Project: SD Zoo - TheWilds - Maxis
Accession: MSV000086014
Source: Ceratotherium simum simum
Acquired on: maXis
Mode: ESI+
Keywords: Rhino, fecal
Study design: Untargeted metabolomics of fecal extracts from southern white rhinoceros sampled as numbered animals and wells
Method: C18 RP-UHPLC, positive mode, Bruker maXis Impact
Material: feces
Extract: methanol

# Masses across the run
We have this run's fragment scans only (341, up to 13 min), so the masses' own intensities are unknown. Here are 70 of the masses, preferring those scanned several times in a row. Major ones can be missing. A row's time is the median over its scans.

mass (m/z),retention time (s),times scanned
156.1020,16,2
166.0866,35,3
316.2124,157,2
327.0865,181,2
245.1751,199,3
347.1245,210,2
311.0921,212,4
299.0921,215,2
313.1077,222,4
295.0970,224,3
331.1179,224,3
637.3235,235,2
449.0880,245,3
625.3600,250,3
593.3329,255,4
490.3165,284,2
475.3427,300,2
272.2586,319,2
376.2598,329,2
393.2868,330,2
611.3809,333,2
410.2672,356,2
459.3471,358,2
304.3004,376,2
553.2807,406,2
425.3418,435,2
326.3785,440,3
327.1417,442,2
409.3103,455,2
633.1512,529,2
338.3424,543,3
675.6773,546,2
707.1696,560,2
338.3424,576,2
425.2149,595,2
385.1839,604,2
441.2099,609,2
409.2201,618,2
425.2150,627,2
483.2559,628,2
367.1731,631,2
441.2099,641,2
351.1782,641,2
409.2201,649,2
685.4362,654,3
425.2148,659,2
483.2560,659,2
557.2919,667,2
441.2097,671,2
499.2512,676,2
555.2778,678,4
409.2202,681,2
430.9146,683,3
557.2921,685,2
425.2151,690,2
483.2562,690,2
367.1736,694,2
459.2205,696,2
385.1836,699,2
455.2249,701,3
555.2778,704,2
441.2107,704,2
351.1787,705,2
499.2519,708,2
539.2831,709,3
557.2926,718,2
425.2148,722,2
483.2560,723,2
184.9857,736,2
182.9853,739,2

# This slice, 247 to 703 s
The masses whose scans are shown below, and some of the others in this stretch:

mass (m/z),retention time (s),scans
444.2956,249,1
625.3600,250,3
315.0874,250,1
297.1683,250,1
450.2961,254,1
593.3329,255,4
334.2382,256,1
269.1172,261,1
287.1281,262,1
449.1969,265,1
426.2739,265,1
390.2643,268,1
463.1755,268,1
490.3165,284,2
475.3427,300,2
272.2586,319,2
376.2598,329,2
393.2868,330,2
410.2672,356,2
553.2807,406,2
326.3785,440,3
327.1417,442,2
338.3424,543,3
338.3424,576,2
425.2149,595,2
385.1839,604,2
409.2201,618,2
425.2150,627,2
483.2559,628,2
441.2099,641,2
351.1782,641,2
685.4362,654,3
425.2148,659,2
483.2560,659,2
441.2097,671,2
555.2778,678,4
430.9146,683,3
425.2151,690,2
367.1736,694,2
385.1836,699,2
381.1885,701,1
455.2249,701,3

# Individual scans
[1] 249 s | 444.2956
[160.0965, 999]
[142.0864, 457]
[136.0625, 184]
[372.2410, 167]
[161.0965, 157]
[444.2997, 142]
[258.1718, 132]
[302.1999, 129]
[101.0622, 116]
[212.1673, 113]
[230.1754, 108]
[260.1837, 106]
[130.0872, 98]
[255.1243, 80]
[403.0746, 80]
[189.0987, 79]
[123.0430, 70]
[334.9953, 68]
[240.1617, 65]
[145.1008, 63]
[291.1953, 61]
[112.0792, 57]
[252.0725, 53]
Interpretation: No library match. No confident formula. Small ions: 145.1008 C11H13+, 130.0872 C6H12NO2+.

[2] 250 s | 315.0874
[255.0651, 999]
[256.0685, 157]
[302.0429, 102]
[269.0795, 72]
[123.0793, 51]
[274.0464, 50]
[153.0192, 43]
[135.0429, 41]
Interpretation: The ion is C17H15O6+.
Peak assignments: 153.0192: C7H5O4+ | 255.0651: C15H11O4+ (loss of C2H4O2)

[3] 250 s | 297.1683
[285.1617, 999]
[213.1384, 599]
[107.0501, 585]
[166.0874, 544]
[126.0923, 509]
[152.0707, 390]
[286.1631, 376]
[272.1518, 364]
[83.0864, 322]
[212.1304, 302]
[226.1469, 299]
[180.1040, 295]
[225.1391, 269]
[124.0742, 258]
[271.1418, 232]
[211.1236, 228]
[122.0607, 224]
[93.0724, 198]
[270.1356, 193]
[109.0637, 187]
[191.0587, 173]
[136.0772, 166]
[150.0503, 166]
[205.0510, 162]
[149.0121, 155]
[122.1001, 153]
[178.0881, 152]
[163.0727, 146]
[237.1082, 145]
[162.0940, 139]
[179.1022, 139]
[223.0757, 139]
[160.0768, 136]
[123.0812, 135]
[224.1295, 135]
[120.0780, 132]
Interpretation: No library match. No confident formula. Small ions: 126.0923 C7H12NO+, 122.0607 C7H8NO+, 83.0864 C6H11+.

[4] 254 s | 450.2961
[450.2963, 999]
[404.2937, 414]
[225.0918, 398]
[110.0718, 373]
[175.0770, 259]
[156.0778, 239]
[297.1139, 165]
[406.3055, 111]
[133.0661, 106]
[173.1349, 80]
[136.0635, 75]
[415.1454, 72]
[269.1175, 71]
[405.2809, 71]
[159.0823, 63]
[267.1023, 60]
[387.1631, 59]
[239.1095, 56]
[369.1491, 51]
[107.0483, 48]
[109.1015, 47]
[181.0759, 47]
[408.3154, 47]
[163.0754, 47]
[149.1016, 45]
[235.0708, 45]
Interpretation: Best ion formula, uncertain: C24H40N3O5+. A better scan would help confirm this.
Peak assignments: 107.0483: C5H5N3+• | 109.1015: C8H13+ | 110.0718: C5H8N3+ | 133.0661: C9H9O+ | 136.0635: C7H8N2O+• | 156.0778: C6H10N3O2+ | 163.0754: C10H11O2+ | 181.0759: C12H9N2+ | 225.0918: C15H13O2+ | 235.0708: C11H11N2O4+ | 404.2937: C23H38N3O3+ (loss of CH2O2) | 406.3055: C23H40N3O3+ (loss of CO2) | 450.2963: precursor

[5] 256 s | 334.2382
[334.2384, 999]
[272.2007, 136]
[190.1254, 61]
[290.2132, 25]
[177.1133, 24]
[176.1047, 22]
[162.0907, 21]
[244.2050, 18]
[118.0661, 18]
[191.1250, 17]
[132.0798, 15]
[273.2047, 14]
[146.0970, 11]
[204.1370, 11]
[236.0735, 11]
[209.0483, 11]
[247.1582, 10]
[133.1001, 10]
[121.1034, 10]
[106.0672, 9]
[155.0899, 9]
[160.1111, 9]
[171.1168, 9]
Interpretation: The ion is C20H32NO3+. A better scan would help confirm this.
Peak assignments: 118.0661: C8H8N+ | 146.0970: C10H12N+ | 171.1168: C13H15+ | 272.2007: C18H26NO+ (loss of C2H6O2) | 290.2132: C18H28NO2+ (loss of C2H4O) | 334.2384: precursor

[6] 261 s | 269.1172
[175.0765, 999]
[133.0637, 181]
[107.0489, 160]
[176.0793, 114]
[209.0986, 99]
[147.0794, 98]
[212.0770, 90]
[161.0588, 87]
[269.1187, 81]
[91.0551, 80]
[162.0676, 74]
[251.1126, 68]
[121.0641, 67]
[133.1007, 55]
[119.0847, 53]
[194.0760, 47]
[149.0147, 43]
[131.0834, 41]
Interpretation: The ion is C17H17O3+. A better scan would help confirm this.
Peak assignments: 91.0551: C7H7+ | 107.0489: C7H7O+ | 133.1007: C10H13+ | 175.0765: C11H11O2+ (loss of C6H6O) | 269.1187: precursor

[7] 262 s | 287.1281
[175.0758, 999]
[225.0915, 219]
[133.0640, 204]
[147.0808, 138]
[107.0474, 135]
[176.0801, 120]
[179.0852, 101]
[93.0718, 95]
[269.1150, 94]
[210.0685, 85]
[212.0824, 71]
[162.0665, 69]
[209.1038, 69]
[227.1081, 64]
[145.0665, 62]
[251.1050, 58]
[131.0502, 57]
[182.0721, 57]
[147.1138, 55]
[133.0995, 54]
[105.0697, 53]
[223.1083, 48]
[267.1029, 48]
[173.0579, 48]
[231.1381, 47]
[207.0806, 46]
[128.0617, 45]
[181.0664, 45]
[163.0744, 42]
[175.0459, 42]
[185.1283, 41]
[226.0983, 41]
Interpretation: [M+H]+ of C17H18O4; best candidate, uncertain: Diphenolic acid, CC(CCC(=O)O)(c1ccc(O)cc1)c1ccc(O)cc1.
Peak assignments: 105.0697: C8H9+ | 131.0502: C9H7O+ | 147.0808: C10H11O+ | 175.0758: C11H11O2+ | 179.0852: C14H11+ | 207.0806: C15H11O+ | 225.0915: C15H13O2+ (loss of C2H6O2) | 227.1081: C15H15O2+ (loss of C2H4O2) | 231.1381: C15H19O2+ (loss of C2O2)
Chance of each structure for C17H18O4 [M+H]+: 0.56 Diphenolic acid, CC(CCC(=O)O)(c1ccc(O)cc1)c1ccc(O)cc1 | 0.44 none of these

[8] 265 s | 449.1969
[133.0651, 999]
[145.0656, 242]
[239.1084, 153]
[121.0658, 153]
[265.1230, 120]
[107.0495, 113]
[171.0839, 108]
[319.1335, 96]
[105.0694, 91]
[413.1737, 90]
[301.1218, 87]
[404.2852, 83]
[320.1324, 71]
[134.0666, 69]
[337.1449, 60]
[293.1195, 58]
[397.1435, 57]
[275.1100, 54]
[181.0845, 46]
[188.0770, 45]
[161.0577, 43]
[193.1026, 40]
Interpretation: Ion C27H29O6+, likely [M+H]+ of C27H28O6; structure open.
Peak assignments: 105.0694: C8H9+ | 107.0495: C7H7O+ | 121.0658: C8H9O+ | 133.0651: C9H9O+ | 145.0656: C10H9O+ | 193.1026: C15H13+ | 239.1084: C16H15O2+ | 265.1230: C18H17O2+ | 293.1195: C19H17O3+ | 301.1218: C21H17O2+ | 319.1335: C21H19O3+ | 337.1449: C21H21O4+ | 397.1435: C26H21O4+ | 413.1737: C27H25O4+ (loss of 2 H2O)

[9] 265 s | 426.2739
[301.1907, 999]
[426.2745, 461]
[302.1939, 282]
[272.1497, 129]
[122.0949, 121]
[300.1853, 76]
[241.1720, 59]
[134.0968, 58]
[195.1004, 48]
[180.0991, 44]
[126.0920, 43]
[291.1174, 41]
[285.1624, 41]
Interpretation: Best ion formula, uncertain: C25H36N3O3+.
Peak assignments: 126.0920: C7H12NO+ | 134.0968: C9H12N+ | 241.1720: C16H21N2+ | 301.1907: C18H25N2O2+ | 426.2745: precursor

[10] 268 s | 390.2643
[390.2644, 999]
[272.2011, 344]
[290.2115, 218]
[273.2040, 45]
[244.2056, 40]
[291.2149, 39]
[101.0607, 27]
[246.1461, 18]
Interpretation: Ion C23H36NO4+, likely [M+H]+ of C23H35NO4; structure open.
Peak assignments: 101.0607: C5H9O2+ | 244.2056: C17H26N+ | 272.2011: C18H26NO+ | 290.2115: C18H28NO2+ | 390.2644: precursor

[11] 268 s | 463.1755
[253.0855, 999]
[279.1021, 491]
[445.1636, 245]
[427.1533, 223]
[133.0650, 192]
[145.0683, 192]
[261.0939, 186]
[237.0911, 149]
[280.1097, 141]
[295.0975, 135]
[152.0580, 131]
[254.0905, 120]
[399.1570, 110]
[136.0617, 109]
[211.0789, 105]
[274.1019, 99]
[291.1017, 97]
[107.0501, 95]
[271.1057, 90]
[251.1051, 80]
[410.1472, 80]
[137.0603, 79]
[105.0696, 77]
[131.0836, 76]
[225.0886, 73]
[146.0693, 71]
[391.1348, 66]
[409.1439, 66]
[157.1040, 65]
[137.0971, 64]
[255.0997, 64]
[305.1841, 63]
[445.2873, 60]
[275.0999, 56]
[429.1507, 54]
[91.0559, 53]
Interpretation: The ion is C27H27O7+.
Peak assignments: 105.0696: C8H9+ | 107.0501: C7H7O+ | 133.0650: C9H9O+ | 137.0971: C9H13O+ | 237.0911: C16H13O2+ | 253.0855: C16H13O3+ | 279.1021: C18H15O3+ | 280.1097: C18H16O3+• | 291.1017: C19H15O3+ | 295.0975: C18H15O4+ | 391.1348: C27H19O3+ | 409.1439: C27H21O4+ (loss of 3 H2O) | 427.1533: C27H23O5+ (loss of 2 H2O) | 445.1636: C27H25O6+ (loss of H2O)

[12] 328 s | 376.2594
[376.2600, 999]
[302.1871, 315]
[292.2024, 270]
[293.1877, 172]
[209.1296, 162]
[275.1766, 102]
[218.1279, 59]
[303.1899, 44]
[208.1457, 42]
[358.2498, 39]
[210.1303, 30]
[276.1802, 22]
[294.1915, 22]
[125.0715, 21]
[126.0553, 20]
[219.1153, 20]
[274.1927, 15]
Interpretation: The ion is C21H34N3O3+. Likely class: Benzene and substituted derivatives.
Peak assignments: 125.0715: C6H9N2O+ | 126.0553: C6H8NO2+ | 208.1457: C11H18N3O+ | 209.1296: C11H17N2O2+ | 274.1927: C16H24N3O+ | 275.1766: C16H23N2O2+ | 292.2024: C16H26N3O2+ (loss of C5H8O) | 293.1877: C16H25N2O3+ (loss of C5H9N) | 302.1871: C17H24N3O2+ (loss of C4H10O) | 358.2498: C21H32N3O2+ (loss of H2O) | 376.2600: precursor

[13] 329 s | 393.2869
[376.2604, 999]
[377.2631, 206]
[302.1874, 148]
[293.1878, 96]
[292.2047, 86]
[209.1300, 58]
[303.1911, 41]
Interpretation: [M+NH4]+ of C21H33N3O3; best candidate, uncertain: CC(C)(C)C(=O)Nc1cc(NC(=O)C(C)(C)C)cc(NC(=O)C(C)(C)C)c1. Likely class: Benzene and substituted derivatives.
Peak assignments: 209.1300: C11H17N2O2+ | 293.1878: C16H25N2O3+ | 302.1874: C19H26O3+• | 376.2604: C21H34N3O3+ (loss of NH3)
Chance of each structure for C21H33N3O3 [M+NH4]+: 0.67 CC(C)(C)C(=O)Nc1cc(NC(=O)C(C)(C)C)cc(NC(=O)C(C)(C)C)c1 | 0.05 N-[3,5-bis(2-methylbutanoylamino)phenyl]-2-methylbutanamide, CCC(C)C(=O)Nc1cc(NC(=O)C(C)CC)cc(NC(=O)C(C)CC)c1 | 0.28 none of these

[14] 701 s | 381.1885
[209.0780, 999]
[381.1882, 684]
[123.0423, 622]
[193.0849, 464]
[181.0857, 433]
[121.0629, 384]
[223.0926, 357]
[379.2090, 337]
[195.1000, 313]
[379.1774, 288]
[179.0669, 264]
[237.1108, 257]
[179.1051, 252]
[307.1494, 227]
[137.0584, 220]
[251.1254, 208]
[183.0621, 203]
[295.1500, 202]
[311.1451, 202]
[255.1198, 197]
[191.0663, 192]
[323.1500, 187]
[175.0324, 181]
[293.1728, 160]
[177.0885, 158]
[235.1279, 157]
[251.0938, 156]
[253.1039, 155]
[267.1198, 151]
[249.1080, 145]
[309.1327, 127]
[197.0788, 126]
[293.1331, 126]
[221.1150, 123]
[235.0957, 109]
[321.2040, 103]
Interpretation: Ion C18H30NaO7+, likely [M+Na]+ of C18H30O7; structure open.
Peak assignments: 121.0629: C6H10NaO+ | 177.0885: C9H14NaO2+ | 179.1051: C9H16NaO2+ | 181.0857: C10H13O3+ | 193.0849: C9H14NaO3+ | 195.1000: C9H16NaO3+ | 197.0788: C8H14NaO4+ | 209.0780: C9H14NaO4+ | 221.1150: C11H18NaO3+ | 235.0957: C11H16NaO4+ | 251.1254: C12H20NaO4+ | 255.1198: C11H20NaO5+ | 267.1198: C12H20NaO5+ | 293.1728: C15H26NaO4+ (loss of C3H4O3) | 381.1882: precursor

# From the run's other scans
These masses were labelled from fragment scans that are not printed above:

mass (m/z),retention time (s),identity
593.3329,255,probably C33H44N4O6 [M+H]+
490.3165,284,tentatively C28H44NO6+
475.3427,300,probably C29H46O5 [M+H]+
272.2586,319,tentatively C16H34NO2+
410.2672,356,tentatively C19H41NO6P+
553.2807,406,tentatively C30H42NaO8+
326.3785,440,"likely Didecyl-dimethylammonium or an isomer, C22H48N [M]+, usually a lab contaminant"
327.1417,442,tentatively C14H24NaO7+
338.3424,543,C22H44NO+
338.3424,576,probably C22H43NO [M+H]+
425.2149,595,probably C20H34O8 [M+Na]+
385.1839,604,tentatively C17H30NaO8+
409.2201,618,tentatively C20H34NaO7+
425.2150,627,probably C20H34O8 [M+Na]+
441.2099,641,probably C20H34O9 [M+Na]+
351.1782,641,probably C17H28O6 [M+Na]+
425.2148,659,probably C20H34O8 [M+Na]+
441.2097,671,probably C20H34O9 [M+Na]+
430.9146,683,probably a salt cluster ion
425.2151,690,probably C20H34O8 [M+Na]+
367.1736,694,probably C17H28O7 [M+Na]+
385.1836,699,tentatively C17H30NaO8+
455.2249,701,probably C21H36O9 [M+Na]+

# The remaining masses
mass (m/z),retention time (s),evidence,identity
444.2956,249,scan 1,unassigned
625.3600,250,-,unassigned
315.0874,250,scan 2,C17H15O6+
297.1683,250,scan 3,unassigned
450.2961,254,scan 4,tentatively C24H40N3O5+
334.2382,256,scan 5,probably C20H32NO3+
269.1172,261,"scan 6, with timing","probably [M+H-H2O]+ of the molecule that gives 287.1281 (tentatively Diphenolic acid), usually a lab contaminant"
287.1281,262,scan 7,"tentatively Diphenolic acid, C17H18O4 [M+H]+, usually a lab contaminant"
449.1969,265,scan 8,probably C27H28O6 [M+H]+
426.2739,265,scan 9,tentatively C25H36N3O3+
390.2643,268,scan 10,probably C23H35NO4 [M+H]+
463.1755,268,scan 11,C27H27O7+
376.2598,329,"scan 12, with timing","probably [M+H]+ of the molecule that gives 393.2868 (C21H33N3O3), usually a lab contaminant"
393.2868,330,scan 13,"tentatively CC(C)(C)C(=O)Nc1cc(NC(=O)C(C)(C)C)cc(NC(=O)C(C)(C)C)c1, C21H33N3O3 [M+NH4]+, usually a lab contaminant"
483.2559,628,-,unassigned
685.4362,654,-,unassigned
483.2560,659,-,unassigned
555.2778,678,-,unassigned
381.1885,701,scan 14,probably C18H30O7 [M+Na]+

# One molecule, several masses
- At 262 s, 2 masses probably come from one molecule, tentatively Diphenolic acid (C17H18O4), usually a lab contaminant: 287.1281 [M+H]+ and 269.1172 [M+H-H2O]+.
- At 330 s, 2 masses probably come from one molecule, tentatively CC(C)(C)C(=O)Nc1cc(NC(=O)C(C)(C)C)cc(NC(=O)C(C)(C)C)c1 (C21H33N3O3), usually a lab contaminant: 393.2868 [M+NH4]+ and 376.2598 [M+H]+.